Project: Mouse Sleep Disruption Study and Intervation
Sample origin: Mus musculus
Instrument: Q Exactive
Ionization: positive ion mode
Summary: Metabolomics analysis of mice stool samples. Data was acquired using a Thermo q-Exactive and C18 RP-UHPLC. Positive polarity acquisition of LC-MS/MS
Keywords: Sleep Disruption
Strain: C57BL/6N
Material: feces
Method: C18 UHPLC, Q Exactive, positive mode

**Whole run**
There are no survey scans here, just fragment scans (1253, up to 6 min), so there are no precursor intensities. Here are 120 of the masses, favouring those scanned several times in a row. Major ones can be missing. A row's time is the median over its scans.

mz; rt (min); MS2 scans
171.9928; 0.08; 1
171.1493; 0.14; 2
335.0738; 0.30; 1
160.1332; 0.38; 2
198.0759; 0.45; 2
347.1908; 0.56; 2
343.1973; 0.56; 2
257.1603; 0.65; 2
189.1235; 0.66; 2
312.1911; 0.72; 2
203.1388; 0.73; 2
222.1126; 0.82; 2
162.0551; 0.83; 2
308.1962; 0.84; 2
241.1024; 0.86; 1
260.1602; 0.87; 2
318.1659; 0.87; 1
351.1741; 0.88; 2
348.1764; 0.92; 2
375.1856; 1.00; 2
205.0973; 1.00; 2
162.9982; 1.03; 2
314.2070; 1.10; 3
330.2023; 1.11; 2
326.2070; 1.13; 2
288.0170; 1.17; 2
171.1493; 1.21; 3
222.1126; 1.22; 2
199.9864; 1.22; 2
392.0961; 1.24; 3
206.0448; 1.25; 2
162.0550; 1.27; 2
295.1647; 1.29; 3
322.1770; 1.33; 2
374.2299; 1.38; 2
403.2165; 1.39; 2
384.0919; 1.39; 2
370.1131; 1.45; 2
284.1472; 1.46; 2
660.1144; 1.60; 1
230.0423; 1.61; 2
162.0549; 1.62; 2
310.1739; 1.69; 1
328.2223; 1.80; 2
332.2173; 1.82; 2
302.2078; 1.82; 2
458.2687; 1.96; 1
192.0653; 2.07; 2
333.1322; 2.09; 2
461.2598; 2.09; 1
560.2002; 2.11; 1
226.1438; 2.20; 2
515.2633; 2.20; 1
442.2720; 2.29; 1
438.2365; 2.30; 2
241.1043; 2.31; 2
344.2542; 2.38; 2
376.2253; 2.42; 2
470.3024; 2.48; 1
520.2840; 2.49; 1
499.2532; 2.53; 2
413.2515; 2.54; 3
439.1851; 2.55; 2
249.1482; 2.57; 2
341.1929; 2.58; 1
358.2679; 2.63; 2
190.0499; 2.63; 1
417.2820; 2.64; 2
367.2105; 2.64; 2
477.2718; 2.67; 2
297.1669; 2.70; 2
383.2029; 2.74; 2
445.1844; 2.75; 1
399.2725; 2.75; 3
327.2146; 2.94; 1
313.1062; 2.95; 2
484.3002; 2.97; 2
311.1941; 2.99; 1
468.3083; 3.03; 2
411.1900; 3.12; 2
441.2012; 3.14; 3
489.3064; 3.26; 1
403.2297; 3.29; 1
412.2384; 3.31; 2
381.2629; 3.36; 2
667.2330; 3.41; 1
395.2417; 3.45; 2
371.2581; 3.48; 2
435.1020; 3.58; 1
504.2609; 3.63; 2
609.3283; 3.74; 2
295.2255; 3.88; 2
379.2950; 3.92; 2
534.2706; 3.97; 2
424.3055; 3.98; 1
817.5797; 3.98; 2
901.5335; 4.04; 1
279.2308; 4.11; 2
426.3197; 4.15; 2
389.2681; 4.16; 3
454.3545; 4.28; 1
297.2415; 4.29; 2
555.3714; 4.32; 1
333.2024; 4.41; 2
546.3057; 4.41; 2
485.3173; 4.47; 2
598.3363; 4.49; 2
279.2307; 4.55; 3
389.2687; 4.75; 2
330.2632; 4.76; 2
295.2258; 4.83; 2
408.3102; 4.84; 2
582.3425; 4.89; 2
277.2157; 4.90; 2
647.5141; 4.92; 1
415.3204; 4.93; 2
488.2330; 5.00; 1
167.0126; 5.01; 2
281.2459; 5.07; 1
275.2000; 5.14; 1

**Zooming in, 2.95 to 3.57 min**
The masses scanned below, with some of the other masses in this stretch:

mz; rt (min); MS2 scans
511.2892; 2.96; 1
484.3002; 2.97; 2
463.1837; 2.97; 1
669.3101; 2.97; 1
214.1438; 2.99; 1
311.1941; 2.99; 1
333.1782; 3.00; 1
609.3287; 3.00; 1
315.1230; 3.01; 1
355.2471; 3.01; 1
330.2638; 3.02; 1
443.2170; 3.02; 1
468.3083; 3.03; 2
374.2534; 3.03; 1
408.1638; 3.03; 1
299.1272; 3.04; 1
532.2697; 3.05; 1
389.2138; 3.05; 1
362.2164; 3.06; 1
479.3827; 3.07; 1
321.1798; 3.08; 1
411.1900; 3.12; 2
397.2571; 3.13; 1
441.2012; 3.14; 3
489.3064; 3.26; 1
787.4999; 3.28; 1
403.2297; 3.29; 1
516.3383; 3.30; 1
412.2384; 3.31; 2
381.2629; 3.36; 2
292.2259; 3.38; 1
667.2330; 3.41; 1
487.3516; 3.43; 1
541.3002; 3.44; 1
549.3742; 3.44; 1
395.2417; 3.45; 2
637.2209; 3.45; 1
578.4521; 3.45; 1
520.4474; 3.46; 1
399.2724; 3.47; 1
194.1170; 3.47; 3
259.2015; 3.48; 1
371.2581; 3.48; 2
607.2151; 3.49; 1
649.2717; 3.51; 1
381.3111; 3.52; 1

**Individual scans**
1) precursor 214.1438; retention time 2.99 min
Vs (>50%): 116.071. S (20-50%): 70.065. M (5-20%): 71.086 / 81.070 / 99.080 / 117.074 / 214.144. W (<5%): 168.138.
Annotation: Level 3: related to the [M+H]+ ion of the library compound, CCCCCCCCCCCC(=O)N1CCCC1C(=O)O, with -C6H12 (-84.0939 Da). That gives C11H19NO3 ([M+H]+). Most simply C6H12 fewer (shorter chain), position undetermined. The formula is firmer than the structure.
Peaks: 214.144 precursor; 168.138 C10H18NO+; 116.071 C5H10NO2+; 99.080 C6H11O+; 81.070 C6H9+; 71.086 C5H11+; 70.065 C4H8N+

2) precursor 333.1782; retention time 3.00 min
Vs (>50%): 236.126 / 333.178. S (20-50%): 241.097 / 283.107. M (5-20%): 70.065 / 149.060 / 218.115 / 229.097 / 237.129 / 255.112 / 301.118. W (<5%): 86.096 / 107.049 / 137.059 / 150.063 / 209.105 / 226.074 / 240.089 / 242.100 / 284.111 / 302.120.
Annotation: Likely formula C16H26N2O4 ([M+Na]+, ion C16H26N2NaO4+).
Peaks: 333.178 precursor; 236.126 C11H19NNaO3+; 218.115 C11H17NNaO2+; 149.060 C9H9O2+; 70.065 C4H8N+

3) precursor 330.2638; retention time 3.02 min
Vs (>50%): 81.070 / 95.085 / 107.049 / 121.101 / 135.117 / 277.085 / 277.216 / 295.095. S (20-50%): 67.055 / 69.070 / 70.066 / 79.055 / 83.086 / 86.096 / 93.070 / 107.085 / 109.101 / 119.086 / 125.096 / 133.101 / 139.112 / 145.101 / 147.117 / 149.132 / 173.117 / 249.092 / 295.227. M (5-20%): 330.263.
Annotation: Composition C18H36NO4+; not identified further. A better scan would help confirm this.
Peaks: 330.263 precursor; 295.227 C18H31O3+; 277.216 C18H29O2+; 173.117 C9H17O3+; 149.132 C11H17+; 147.117 C11H15+; 145.101 C11H13+; 139.112 C9H15O+; 135.117 C10H15+; 133.101 C10H13+; 125.096 C8H13O+; 121.101 C9H13+; 119.086 C9H11+; 109.101 C8H13+; 107.085 C8H11+; 107.049 C7H7O+; 95.085 C7H11+; 93.070 C7H9+; 86.096 C5H12N+; 83.086 C6H11+; 81.070 C6H9+; 79.055 C6H7+; 70.066 C4H8N+; 69.070 C5H9+; 67.055 C5H7+

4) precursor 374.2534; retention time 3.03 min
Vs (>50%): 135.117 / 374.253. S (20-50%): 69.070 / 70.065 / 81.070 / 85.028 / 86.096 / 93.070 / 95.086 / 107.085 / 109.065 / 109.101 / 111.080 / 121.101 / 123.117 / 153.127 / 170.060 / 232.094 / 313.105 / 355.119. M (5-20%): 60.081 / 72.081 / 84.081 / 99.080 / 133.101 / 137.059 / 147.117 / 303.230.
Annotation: Level 3: CAR 12:1;O2 | C19H35NO6 | [M+H]+.
Peaks: 374.253 precursor; 170.060 C11H8NO+; 153.127 C10H17O+; 147.117 C11H15+; 137.059 C8H9O2+; 135.117 C10H15+; 133.101 C10H13+; 123.117 C9H15+; 121.101 C9H13+; 111.080 C7H11O+; 109.101 C8H13+; 109.065 C7H9O+; 107.085 C8H11+; 99.080 C6H11O+; 95.086 C7H11+; 93.070 C7H9+; 86.096 C5H12N+; 85.028 C4H5O2+; 84.081 C5H10N+; 81.070 C6H9+; 72.081 C4H10N+; 70.065 C4H8N+; 69.070 C5H9+; 60.081 C3H10N+

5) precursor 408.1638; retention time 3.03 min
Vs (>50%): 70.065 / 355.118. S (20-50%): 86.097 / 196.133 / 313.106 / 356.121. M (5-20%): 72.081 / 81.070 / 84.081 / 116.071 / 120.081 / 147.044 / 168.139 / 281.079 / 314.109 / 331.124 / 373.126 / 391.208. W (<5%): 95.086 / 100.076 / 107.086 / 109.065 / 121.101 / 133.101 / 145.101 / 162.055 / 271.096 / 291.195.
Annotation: Composition C20H26NO8+; not identified further.
Peaks: 373.126 C20H21O7+; 355.118 C20H19O6+; 313.106 C18H17O5+; 281.079 C17H13O4+; 196.133 C11H18NO2+; 168.139 C10H18NO+; 162.055 C9H8NO2+; 147.044 C9H7O2+; 121.101 C9H13+; 95.086 C7H11+; 81.070 C6H9+

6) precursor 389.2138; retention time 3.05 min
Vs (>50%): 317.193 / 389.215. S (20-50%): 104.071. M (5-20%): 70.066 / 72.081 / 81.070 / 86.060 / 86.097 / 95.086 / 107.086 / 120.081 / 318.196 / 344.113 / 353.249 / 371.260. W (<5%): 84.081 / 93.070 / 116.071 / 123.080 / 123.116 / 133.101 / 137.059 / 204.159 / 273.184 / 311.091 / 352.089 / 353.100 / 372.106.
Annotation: Small ions: 133.101 C10H13+, 123.116 C9H15+, 120.081 C8H10N+, 116.071 C5H10NO2+, 107.086 C8H11+, 104.071 C4H10NO2+, 95.086 C7H11+, 93.070 C7H9+, 86.097 C5H12N+, 86.060 C4H8NO+, 84.081 C5H10N+, 81.070 C6H9+, 72.081 C4H10N+, 70.066 C4H8N+.

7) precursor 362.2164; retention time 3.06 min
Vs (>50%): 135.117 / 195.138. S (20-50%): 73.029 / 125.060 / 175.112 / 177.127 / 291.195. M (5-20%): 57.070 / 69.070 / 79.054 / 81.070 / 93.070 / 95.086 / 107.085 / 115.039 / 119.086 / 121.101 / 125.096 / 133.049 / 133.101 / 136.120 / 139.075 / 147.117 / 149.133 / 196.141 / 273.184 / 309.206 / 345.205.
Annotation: Likely formula C17H28O7 ([M+NH4]+, ion C17H32NO7+).
Peaks: 195.138 C12H19O2+; 177.127 C12H17O+; 175.112 C12H15O+; 149.133 C11H17+; 147.117 C11H15+; 139.075 C8H11O2+; 135.117 C10H15+; 133.101 C10H13+; 133.049 C5H9O4+; 125.096 C8H13O+; 125.060 C7H9O2+; 121.101 C9H13+; 119.086 C9H11+; 115.039 C5H7O3+; 107.085 C8H11+; 95.086 C7H11+; 93.070 C7H9+; 81.070 C6H9+; 79.054 C6H7+; 73.029 C3H5O2+; 69.070 C5H9+; 57.070 C4H9+

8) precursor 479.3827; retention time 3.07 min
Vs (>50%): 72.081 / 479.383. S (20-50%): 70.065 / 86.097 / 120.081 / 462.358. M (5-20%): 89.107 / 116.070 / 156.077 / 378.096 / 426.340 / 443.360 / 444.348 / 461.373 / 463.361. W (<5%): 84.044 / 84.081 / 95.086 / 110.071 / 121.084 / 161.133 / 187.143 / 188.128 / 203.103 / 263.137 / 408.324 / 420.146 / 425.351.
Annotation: Composition C28H51N2O4+; not identified further.
Peaks: 479.383 precursor; 462.358 C28H48NO4+; 461.373 C28H49N2O3+; 444.348 C28H46NO3+; 408.324 C28H42NO+; 203.103 C8H15N2O4+; 188.128 C9H18NO3+; 161.133 C12H17+; 120.081 C8H10N+; 116.070 C5H10NO2+; 95.086 C7H11+; 89.107 C4H13N2+; 86.097 C5H12N+; 84.081 C5H10N+; 84.044 C4H6NO+; 72.081 C4H10N+; 70.065 C4H8N+

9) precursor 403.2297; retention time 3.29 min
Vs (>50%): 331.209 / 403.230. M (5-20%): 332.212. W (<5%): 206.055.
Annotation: Likely formula C18H36O8 ([M+Na]+, ion C18H36NaO8+).
Peaks: 403.230 precursor; 331.209 C15H32NaO6+

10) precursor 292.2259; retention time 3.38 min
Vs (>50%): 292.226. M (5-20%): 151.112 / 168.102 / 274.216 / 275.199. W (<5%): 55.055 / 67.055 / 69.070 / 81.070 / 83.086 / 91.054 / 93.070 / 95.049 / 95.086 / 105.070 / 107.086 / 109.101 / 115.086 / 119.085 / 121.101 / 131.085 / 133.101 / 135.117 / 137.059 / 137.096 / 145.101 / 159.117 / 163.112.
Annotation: Composition C18H30NO2+; not identified further. May be an in-source fragment.
Peaks: 292.226 precursor; 275.199 C18H27O2+; 274.216 C18H28NO+; 168.102 C9H14NO2+; 163.112 C11H15O+; 159.117 C12H15+; 151.112 C10H15O+; 145.101 C11H13+; 137.096 C9H13O+; 137.059 C8H9O2+; 135.117 C10H15+; 133.101 C10H13+; 131.085 C10H11+; 121.101 C9H13+; 119.085 C9H11+; 109.101 C8H13+; 107.086 C8H11+; 105.070 C8H9+; 95.086 C7H11+; 95.049 C6H7O+; 93.070 C7H9+; 91.054 C7H7+; 83.086 C6H11+; 81.070 C6H9+; 69.070 C5H9+; 67.055 C5H7+; 55.055 C4H7+

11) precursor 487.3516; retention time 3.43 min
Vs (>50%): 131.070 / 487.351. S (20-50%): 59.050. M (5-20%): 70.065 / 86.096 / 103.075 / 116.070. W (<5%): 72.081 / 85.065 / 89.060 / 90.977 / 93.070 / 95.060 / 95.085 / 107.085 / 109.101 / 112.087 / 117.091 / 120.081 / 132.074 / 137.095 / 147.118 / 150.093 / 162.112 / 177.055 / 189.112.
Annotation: [M+Na]+ of C27H48N2O4; probably 1,3-diaminopropane-CA, CC(CCC(=O)NCCCN)C1CCC2C3C(O)CC4CC(O)CCC4(C)C3CC(O)C12C or a near isomer. This ion alone may not settle the call.
Peaks: 487.351 precursor; 177.055 C10H9O3+; 137.095 C9H13O+; 131.070 C6H11O3+; 120.081 C8H10N+; 117.091 C6H13O2+; 116.070 C5H10NO2+; 109.101 C8H13+; 107.085 C8H11+; 103.075 C5H11O2+; 95.060 C5H7N2+; 93.070 C7H9+; 86.096 C5H12N+; 72.081 C4H10N+; 70.065 C4H8N+; 59.050 C3H7O+

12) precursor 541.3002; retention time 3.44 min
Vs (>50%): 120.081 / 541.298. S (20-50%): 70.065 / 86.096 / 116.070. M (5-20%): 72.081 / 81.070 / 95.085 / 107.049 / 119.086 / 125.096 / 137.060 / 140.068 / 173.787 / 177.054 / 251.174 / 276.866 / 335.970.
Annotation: Small ions: 120.081 C8H10N+, 119.086 C9H11+, 116.070 C5H10NO2+, 95.085 C7H11+, 86.096 C5H12N+, 81.070 C6H9+, 72.081 C4H10N+, 70.065 C4H8N+.

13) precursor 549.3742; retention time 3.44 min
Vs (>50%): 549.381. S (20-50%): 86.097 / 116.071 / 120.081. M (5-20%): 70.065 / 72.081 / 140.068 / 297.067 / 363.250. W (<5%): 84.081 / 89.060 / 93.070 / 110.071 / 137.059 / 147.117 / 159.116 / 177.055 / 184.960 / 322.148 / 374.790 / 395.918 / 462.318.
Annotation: Tentative formulas, best first: C27H53N2O9+, score 0.17. Small ions: 159.116 C12H15+, 147.117 C11H15+, 120.081 C8H10N+, 116.071 C5H10NO2+, 110.071 C5H8N3+, 93.070 C7H9+, 89.060 C4H9O2+, 86.097 C5H12N+, 84.081 C5H10N+, 72.081 C4H10N+, 70.065 C4H8N+.

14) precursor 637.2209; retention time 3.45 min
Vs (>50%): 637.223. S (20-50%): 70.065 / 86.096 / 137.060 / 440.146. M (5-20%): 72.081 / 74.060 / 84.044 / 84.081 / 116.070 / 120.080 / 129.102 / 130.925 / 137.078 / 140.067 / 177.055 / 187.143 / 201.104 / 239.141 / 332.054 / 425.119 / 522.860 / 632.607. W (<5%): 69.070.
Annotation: Small ions: 120.080 C8H10N+, 116.070 C5H10NO2+, 86.096 C5H12N+, 84.081 C5H10N+, 84.044 C4H6NO+, 74.060 C3H8NO+, 72.081 C4H10N+, 70.065 C4H8N+, 69.070 C5H9+.

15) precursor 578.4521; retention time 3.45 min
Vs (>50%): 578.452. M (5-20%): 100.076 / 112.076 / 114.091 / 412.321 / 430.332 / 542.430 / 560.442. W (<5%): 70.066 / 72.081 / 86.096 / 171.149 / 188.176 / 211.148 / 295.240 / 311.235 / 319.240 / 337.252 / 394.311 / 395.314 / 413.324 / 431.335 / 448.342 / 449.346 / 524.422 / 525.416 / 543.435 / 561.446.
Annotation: Likely formula C33H59N3O5 ([M+H]+, ion C33H60N3O5+).
Possible structures for C33H59N3O5 [M+H]+ (probability): CC(=O)NCCCCNCCCNC(=O)CCC(C)C1CCC2C3C(O)C(O)C4CC(O)CCC4(C)C3CCC12C, p=12%; N-acetyl-spermidine-CA, CC(=O)NCCCCNCCCNC(=O)CCC(C)C1CCC2C3C(O)CC4CC(O)CCC4(C)C3CC(O)C12C, p=9%; CC(=O)NCCCNCCCCNC(=O)CCC(C)C1CCC2C3C(O)CC4CC(O)CCC4(C)C3CC(O)C12C (in silico), p=3%; none of these, p=76%
Peaks: 578.452 precursor; 560.442 C33H58N3O4+; 542.430 C33H56N3O3+; 524.422 C33H54N3O2+; 448.342 C27H46NO4+; 430.332 C27H44NO3+; 311.235 C17H31N2O3+; 211.148 C16H19+; 188.176 C9H22N3O+; 171.149 C9H19N2O+; 114.091 C6H12NO+; 112.076 C6H10NO+; 100.076 C5H10NO+; 86.096 C5H12N+; 72.081 C4H10N+; 70.066 C4H8N+

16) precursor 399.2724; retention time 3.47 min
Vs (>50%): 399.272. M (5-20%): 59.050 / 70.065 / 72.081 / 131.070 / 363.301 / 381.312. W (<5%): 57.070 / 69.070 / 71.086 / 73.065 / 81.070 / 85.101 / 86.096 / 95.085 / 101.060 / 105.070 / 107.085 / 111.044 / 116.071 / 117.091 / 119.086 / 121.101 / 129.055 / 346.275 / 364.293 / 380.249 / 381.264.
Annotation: Small ions: 121.101 C9H13+, 119.086 C9H11+, 116.071 C5H10NO2+, 107.085 C8H11+, 105.070 C8H9+, 95.085 C7H11+, 86.096 C5H12N+, 85.101 C6H13+, 81.070 C6H9+, 72.081 C4H10N+, 71.086 C5H11+, 70.065 C4H8N+, 69.070 C5H9+, 59.050 C3H7O+, 57.070 C4H9+.

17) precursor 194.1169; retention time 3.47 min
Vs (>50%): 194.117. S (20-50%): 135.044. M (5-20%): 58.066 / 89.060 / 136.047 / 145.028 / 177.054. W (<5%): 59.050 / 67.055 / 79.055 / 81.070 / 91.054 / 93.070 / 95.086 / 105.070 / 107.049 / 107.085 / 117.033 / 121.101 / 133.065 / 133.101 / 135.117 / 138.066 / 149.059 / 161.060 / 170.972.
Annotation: Best ion formula, uncertain: C11H16NO2+.
Possible structures for C11H16NO2 [M]+ (probability): (4-carboxyphenyl)methyl-trimethylazanium, C[N+](C)(C)Cc1ccc(C(=O)O)cc1, p=16%; none of these, p=84%
Peaks: 194.117 precursor; 149.059 C9H9O2+; 135.117 C10H15+; 135.044 C8H7O2+; 133.101 C10H13+; 107.049 C7H7O+; 105.070 C8H9+; 93.070 C7H9+; 81.070 C6H9+; 67.055 C5H7+; 59.050 C3H7O+; 58.066 C3H8N+

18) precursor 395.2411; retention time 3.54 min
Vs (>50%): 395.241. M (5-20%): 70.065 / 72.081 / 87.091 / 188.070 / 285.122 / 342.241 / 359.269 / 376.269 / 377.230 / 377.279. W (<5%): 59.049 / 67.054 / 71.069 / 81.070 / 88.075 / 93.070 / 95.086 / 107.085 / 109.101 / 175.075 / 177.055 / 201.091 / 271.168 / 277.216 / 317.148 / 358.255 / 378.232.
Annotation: Neutral losses: H2O to 377.230. Small ions: 109.101 C8H13+, 107.085 C8H11+, 95.086 C7H11+, 93.070 C7H9+, 88.075 C4H10NO+, 87.091 C4H11N2+, 81.070 C6H9+, 72.081 C4H10N+, 70.065 C4H8N+, 67.054 C5H7+, 59.049 C3H7O+.

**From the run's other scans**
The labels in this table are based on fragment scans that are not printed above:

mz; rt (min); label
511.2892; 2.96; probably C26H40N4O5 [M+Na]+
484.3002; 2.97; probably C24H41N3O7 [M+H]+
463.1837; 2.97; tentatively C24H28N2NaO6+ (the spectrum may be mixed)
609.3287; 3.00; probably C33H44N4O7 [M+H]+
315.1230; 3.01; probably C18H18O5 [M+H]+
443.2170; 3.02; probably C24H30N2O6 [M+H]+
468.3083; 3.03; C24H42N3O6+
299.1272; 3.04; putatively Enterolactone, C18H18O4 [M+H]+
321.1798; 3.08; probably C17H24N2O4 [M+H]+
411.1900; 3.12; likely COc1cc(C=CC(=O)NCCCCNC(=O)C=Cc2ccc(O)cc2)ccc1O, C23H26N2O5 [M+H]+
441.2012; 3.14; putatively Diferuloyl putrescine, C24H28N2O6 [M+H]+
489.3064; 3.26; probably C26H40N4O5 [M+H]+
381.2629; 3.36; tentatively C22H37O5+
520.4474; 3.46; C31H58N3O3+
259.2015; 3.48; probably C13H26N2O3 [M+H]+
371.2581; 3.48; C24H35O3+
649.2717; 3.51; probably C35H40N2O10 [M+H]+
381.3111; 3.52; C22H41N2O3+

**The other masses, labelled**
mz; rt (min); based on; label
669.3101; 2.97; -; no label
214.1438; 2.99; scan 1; probably C11H19NO3 [M+H]+
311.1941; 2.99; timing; probably [M+H]+ of the molecule that gives 333.1782 (C16H26N2O4)
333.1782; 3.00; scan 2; probably C16H26N2O4 [M+Na]+
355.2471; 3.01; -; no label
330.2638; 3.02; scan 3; probably C18H36NO4+
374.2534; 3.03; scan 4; CAR 12:1;O2, C19H35NO6 [M+H]+
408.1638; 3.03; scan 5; C20H26NO8+
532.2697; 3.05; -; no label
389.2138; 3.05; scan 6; no label
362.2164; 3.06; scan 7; probably C17H28O7 [M+NH4]+
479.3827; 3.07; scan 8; C28H51N2O4+
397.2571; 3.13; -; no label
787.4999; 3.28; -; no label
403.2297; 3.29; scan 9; probably C18H36O8 [M+Na]+
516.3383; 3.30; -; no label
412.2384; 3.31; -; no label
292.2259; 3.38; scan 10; C18H30NO2+
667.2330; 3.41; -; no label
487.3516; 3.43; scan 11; likely 1,3-diaminopropane-CA or an isomer, C27H48N2O4 [M+Na]+
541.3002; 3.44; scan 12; no label
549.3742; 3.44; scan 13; no label
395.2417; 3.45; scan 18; no label
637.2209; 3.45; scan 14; no label
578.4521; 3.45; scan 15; probably C33H59N3O5 [M+H]+
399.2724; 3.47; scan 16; no label
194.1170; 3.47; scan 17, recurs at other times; tentatively C11H16NO2+ (perhaps background, or a peak's tail)
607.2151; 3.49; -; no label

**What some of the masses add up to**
- At 3.00 min, 2 masses probably come from one molecule, C16H26N2O4: 333.1782 [M+Na]+ and 311.1941 [M+H]+.